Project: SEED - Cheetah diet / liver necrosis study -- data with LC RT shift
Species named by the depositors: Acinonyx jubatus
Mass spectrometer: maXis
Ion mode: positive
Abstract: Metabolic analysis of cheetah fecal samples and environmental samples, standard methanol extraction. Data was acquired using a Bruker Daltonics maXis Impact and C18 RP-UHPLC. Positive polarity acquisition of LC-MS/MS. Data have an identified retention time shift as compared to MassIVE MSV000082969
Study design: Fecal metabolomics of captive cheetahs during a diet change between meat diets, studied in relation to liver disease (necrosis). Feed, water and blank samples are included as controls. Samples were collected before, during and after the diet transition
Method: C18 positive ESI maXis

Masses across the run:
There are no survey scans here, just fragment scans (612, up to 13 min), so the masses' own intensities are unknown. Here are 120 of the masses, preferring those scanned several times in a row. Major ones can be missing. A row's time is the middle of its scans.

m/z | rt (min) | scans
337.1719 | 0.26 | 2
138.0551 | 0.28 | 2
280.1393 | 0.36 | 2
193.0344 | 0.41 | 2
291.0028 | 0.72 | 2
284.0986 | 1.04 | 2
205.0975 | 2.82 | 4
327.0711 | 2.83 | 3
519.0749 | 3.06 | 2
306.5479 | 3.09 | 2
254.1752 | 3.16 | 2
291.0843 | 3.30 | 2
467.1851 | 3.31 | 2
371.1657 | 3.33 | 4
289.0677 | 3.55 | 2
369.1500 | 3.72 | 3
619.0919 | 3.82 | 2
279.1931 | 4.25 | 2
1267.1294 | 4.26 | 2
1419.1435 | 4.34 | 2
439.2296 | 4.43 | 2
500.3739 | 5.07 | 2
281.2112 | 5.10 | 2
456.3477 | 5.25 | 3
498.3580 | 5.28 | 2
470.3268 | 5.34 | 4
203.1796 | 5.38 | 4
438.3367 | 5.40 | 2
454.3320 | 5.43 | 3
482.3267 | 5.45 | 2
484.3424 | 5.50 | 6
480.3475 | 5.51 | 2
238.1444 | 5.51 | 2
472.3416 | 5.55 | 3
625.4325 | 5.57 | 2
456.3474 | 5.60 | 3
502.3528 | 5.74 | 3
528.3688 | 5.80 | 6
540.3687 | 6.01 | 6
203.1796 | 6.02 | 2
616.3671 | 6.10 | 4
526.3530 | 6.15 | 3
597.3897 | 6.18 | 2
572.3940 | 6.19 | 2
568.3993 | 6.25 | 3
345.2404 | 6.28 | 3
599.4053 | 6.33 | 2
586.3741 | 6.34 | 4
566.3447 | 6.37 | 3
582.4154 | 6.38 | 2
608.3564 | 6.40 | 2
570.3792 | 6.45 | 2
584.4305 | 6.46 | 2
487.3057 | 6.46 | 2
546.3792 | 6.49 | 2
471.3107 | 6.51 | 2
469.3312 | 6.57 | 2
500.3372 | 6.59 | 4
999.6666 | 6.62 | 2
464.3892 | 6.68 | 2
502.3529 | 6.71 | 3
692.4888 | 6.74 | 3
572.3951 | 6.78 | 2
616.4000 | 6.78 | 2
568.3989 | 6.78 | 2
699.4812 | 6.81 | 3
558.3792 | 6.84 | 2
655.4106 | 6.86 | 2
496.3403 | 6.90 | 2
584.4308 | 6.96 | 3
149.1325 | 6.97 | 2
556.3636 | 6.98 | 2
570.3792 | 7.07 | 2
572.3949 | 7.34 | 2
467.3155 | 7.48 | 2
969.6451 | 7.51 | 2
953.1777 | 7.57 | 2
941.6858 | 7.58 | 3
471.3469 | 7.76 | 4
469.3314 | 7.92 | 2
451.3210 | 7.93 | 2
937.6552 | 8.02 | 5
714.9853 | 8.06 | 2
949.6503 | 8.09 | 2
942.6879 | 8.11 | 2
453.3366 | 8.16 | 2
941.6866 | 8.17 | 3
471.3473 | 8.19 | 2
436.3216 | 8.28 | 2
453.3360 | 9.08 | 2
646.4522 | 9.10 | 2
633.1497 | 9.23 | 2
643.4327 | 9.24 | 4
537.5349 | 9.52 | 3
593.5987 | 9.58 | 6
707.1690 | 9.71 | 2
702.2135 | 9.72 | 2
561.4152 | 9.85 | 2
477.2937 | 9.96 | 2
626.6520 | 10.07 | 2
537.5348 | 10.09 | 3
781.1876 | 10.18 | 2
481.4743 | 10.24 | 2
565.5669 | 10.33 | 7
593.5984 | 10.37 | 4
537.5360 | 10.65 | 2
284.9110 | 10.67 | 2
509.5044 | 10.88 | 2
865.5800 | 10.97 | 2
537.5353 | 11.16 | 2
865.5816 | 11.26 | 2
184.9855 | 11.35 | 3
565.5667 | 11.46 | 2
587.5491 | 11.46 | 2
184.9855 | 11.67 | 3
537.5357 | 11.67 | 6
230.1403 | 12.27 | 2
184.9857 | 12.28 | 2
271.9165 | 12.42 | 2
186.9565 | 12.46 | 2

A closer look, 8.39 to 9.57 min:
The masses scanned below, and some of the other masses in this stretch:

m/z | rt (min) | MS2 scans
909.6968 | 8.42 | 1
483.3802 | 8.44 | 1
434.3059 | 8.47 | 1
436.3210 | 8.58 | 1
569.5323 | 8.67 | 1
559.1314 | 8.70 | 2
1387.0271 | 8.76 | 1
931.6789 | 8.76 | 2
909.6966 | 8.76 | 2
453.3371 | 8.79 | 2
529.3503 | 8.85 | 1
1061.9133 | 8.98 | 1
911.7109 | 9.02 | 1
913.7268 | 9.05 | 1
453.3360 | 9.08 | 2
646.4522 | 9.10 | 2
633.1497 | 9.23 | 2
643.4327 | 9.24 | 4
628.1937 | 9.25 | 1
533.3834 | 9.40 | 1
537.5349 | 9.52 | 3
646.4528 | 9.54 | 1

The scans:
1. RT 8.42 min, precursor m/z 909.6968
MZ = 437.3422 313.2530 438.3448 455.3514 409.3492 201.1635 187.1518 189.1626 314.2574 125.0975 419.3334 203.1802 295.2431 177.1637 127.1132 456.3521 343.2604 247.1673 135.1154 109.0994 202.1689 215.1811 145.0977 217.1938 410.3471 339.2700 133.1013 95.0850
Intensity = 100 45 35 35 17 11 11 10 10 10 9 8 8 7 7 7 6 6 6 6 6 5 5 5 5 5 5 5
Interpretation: Low-mass fragments fit 145.0977 C6H13N2O2+. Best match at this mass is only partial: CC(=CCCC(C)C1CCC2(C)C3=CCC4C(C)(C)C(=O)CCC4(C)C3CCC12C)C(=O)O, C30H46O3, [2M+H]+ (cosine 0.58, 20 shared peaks).

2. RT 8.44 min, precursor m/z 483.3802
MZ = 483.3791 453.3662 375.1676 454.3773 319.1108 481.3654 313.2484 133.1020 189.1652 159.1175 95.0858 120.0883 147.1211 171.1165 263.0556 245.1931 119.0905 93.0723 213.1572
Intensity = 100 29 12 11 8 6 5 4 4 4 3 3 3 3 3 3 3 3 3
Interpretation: Low-mass fragments fit 171.1165 C13H15+, 159.1175 C12H15+, 133.1020 C10H13+, 95.0858 C7H11+.

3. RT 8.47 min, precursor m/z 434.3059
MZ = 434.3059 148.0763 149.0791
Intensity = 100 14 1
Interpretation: Best ion formula, uncertain: C29H40NO2+. Confidence 0.77. Likely class: Organooxygen compounds.
Fragment ions: 434.3059 precursor | 148.0763 C9H10NO+

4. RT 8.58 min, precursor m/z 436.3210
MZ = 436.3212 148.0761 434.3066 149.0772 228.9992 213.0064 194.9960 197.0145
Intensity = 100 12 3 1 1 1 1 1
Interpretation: Best ion formula, uncertain: C29H42NO2+. Confidence 0.53.
Fragment ions: 436.3212 precursor | 148.0761 C9H10NO+

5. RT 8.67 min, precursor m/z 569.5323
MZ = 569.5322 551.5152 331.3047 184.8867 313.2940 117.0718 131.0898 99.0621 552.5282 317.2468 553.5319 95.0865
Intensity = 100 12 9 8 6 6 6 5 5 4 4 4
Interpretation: Best ion formula, uncertain: C39H69O2+. This scan alone may not settle the call.

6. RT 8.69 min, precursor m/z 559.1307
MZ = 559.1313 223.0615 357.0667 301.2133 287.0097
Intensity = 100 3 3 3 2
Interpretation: Reads as siloxane background ion. This scan alone may not settle the call. Confidence 0.93.

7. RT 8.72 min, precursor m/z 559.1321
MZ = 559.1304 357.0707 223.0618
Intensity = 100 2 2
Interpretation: Reads as siloxane background ion. Confidence 0.95.

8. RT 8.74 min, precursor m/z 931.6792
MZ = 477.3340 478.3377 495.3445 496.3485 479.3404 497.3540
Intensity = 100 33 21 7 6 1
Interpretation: Best ion formula, uncertain: C60H92NaO6+. This ion alone may not settle the call. Confidence 0.70.
Fragment ions: 495.3445 C30H48NaO4+ | 477.3340 C30H46NaO3+

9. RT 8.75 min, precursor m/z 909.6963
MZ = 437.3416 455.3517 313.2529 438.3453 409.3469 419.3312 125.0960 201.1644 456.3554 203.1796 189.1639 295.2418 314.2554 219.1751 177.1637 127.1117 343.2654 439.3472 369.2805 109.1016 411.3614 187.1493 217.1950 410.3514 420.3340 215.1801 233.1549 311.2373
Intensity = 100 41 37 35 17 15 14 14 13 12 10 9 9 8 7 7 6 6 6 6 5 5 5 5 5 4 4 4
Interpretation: Best ion formula, uncertain: C60H93O6+. Confidence 0.72.
Fragment ions: 455.3517 C30H47O3+ | 437.3416 C30H45O2+ | 419.3312 C30H43O+ | 411.3614 C29H47O+ | 409.3469 C29H45O+ | 369.2805 C25H37O2+ | 313.2529 C22H33O+ | 295.2418 C22H31+ | 219.1751 C15H23O+ | 217.1950 C16H25+ | 215.1801 C16H23+ | 203.1796 C15H23+ | 201.1644 C15H21+ | 189.1639 C14H21+ | 187.1493 C14H19+ | 177.1637 C13H21+ | 127.1117 C8H15O+ | 125.0960 C8H13O+ | 109.1016 C8H13+

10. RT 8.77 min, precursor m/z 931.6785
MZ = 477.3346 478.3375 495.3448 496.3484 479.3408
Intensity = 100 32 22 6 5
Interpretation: Best ion formula, uncertain: C60H92NaO6+. This ion alone may not settle the call. Confidence 0.70.
Fragment ions: 495.3448 C30H48NaO4+

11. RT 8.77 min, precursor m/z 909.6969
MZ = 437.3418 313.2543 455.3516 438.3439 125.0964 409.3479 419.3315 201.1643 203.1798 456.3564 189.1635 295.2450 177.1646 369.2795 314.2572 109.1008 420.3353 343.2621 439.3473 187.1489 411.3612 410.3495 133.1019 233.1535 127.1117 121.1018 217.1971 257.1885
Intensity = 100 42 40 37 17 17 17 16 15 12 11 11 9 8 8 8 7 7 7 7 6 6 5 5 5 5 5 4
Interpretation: Best ion formula, uncertain: C60H93O6+. Confidence 0.72.
Fragment ions: 455.3516 C30H47O3+ | 437.3418 C30H45O2+ | 419.3315 C30H43O+ | 411.3612 C29H47O+ | 409.3479 C29H45O+ | 369.2795 C25H37O2+ | 343.2621 C23H35O2+ | 313.2543 C22H33O+ | 233.1535 C15H21O2+ | 203.1798 C15H23+ | 201.1643 C15H21+ | 189.1635 C14H21+ | 187.1489 C14H19+ | 177.1646 C13H21+ | 133.1019 C10H13+ | 127.1117 C8H15O+ | 125.0964 C8H13O+ | 121.1018 C9H13+ | 109.1008 C8H13+

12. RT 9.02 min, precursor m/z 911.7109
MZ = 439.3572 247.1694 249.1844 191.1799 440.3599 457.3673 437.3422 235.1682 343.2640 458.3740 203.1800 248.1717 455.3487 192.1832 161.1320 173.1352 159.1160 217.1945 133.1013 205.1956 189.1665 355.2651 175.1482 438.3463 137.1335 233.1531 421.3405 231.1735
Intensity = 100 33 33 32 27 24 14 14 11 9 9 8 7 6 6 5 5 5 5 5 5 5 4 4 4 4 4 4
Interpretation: Best ion formula, uncertain: C58H96NaO6+. This ion alone may not settle the call. Confidence 0.58.
Fragment ions: 455.3487 C28H48NaO3+ | 437.3422 C30H45O2+ | 355.2651 C24H35O2+ | 343.2640 C23H35O2+ | 249.1844 C16H25O2+ | 247.1694 C16H23O2+ | 235.1682 C13H24NaO2+ | 217.1945 C16H25+ | 205.1956 C15H25+ | 203.1800 C15H23+ | 191.1799 C14H23+ | 175.1482 C13H19+ | 161.1320 C12H17+ | 133.1013 C10H13+

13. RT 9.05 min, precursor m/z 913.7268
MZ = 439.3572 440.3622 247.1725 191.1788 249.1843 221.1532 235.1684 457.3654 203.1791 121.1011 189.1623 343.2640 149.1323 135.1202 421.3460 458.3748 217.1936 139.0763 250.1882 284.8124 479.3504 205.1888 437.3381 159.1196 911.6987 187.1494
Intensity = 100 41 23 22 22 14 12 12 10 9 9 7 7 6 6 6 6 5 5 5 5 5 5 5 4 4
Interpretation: Composition C60H97O6+; not identified further. Confidence 0.95.
Fragment ions: 479.3504 C32H47O3+ | 439.3572 C30H47O2+ | 421.3460 C30H45O+ | 343.2640 C23H35O2+ | 249.1843 C16H25O2+ | 235.1684 C15H23O2+ | 221.1532 C14H21O2+ | 203.1791 C15H23+ | 191.1788 C14H23+ | 149.1323 C11H17+ | 139.0763 C8H11O2+ | 121.1011 C9H13+

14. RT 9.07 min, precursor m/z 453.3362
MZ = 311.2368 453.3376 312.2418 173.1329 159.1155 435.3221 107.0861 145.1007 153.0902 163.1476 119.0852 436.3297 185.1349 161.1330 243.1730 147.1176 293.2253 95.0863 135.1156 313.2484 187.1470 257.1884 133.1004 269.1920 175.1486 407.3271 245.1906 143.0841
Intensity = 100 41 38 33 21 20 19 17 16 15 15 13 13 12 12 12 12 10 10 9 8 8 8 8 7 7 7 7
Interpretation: Low-mass fragments fit 173.1329 C13H17+, 163.1476 C12H19+, 161.1330 C12H17+, 147.1176 C11H15+, 145.1007 C11H13+, 119.0852 C9H11+, 107.0861 C8H11+, 95.0863 C7H11+.

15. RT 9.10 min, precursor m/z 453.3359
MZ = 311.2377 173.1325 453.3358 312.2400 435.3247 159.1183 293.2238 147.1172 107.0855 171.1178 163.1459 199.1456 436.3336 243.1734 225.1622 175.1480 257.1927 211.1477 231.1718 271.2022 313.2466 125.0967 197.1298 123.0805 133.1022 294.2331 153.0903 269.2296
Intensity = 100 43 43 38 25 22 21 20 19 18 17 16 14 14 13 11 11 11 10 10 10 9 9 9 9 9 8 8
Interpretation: Likely formula C30H44O3 ([M+H]+, ion C30H45O3+). Confidence 0.80.
Fragment ions: 453.3358 precursor | 436.3336 C30H44O2+• | 435.3247 C30H43O2+ | 311.2377 C22H31O+ | 211.1477 C16H19+ | 175.1480 C13H19+ | 173.1325 C13H17+ | 171.1178 C13H15+ | 153.0903 C9H13O2+ | 147.1172 C11H15+ | 133.1022 C10H13+ | 125.0967 C8H13O+ | 123.0805 C8H11O+ | 107.0855 C8H11+
Chance of each structure: CC(=CCCC(CO)C1CCC2(C)C3=C(CCC12C)C1(C)CCC(=O)C(C)(C)C1CC3)C(=O)O as [M+H-H2O]+, p=9% | CC(=CC=CC(C)C1CCC2(C)C3CCC4C(C)(C)C(=O)CCC45CC35CCC12C)C(=O)O as [M+H]+, p=7% | Ganodermalactone X, CC1=CCC(C(C)C2CCC3(C)C4=C(CCC23C)C2(C)CCC(=O)C(C)(C)C2CC4)OC1=O as [M+H]+, p=7% | not listed, p=77%

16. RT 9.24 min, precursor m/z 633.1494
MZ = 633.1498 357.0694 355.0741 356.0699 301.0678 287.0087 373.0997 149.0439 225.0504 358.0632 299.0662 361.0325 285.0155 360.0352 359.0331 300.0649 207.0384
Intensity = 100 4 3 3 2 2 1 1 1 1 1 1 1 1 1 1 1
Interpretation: Candidate ion formulas, none certain: C35H25N2O10+ 0.10.

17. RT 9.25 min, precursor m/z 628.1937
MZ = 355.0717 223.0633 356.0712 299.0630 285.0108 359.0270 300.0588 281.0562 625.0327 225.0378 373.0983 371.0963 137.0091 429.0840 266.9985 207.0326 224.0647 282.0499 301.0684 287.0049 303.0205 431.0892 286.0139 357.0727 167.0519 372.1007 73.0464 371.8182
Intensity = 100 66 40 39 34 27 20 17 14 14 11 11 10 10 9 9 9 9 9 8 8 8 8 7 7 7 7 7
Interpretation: Reads as siloxane background ion. Confidence 0.95.

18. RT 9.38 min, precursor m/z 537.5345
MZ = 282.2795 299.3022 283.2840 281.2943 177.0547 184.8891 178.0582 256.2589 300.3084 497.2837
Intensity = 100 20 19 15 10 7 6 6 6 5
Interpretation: Tentatively N-[2-(hexadecanoylamino)ethyl]hexadecanamide, CCCCCCCCCCCCCCCC(=O)NCCNC(=O)CCCCCCCCCCCCCCC or a related isomer (C34H68N2O2, [M+H]+). Confidence 0.67. Likely class: Fatty Acyls. This scan alone may not settle the call.
Fragment ions: 282.2795 C18H36NO+ | 281.2943 C18H37N2+

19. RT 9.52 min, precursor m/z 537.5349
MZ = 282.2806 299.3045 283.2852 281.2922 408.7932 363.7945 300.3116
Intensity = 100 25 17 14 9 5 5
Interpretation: Tentatively N-[2-(hexadecanoylamino)ethyl]hexadecanamide, CCCCCCCCCCCCCCCC(=O)NCCNC(=O)CCCCCCCCCCCCCCC or a related isomer (C34H68N2O2, [M+H]+). This scan alone may not settle the call. Confidence 0.53.
Fragment ions: 282.2806 C18H36NO+

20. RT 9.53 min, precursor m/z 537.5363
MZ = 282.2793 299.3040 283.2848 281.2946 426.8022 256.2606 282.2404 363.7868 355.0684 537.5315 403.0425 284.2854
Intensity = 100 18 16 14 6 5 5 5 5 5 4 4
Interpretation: Tentatively N-[2-(hexadecanoylamino)ethyl]hexadecanamide, CCCCCCCCCCCCCCCC(=O)NCCNC(=O)CCCCCCCCCCCCCCC or a related isomer (C34H68N2O2, [M+H]+). This scan alone may not settle the call. Confidence 0.52.
Fragment ions: 537.5315 precursor | 282.2793 C18H36NO+ | 281.2946 C18H37N2+

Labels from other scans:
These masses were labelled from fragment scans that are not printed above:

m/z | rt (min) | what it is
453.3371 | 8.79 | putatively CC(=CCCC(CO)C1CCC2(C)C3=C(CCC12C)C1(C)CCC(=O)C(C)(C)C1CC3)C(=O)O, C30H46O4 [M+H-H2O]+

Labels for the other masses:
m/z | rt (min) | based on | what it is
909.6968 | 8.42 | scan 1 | unknown
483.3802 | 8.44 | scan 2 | unknown
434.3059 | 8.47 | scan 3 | tentatively C29H40NO2+
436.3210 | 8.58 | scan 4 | tentatively C29H42NO2+
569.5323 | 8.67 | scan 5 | tentatively C39H69O2+
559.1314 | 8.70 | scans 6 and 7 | probably a siloxane background ion
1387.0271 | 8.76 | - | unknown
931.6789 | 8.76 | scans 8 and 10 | tentatively C60H92NaO6+
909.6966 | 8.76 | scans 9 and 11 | tentatively C60H93O6+
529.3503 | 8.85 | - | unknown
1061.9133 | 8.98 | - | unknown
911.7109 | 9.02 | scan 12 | tentatively C58H96NaO6+
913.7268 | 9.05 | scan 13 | C60H97O6+
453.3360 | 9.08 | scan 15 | probably C30H44O3 [M+H]+
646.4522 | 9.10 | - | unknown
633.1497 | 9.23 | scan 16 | unknown
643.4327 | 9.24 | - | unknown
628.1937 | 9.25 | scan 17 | probably a siloxane background ion
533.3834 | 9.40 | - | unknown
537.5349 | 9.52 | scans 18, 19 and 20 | tentatively N-[2-(hexadecanoylamino)ethyl]hexadecanamide or an isomer, C34H68N2O2 [M+H]+, usually a lab contaminant
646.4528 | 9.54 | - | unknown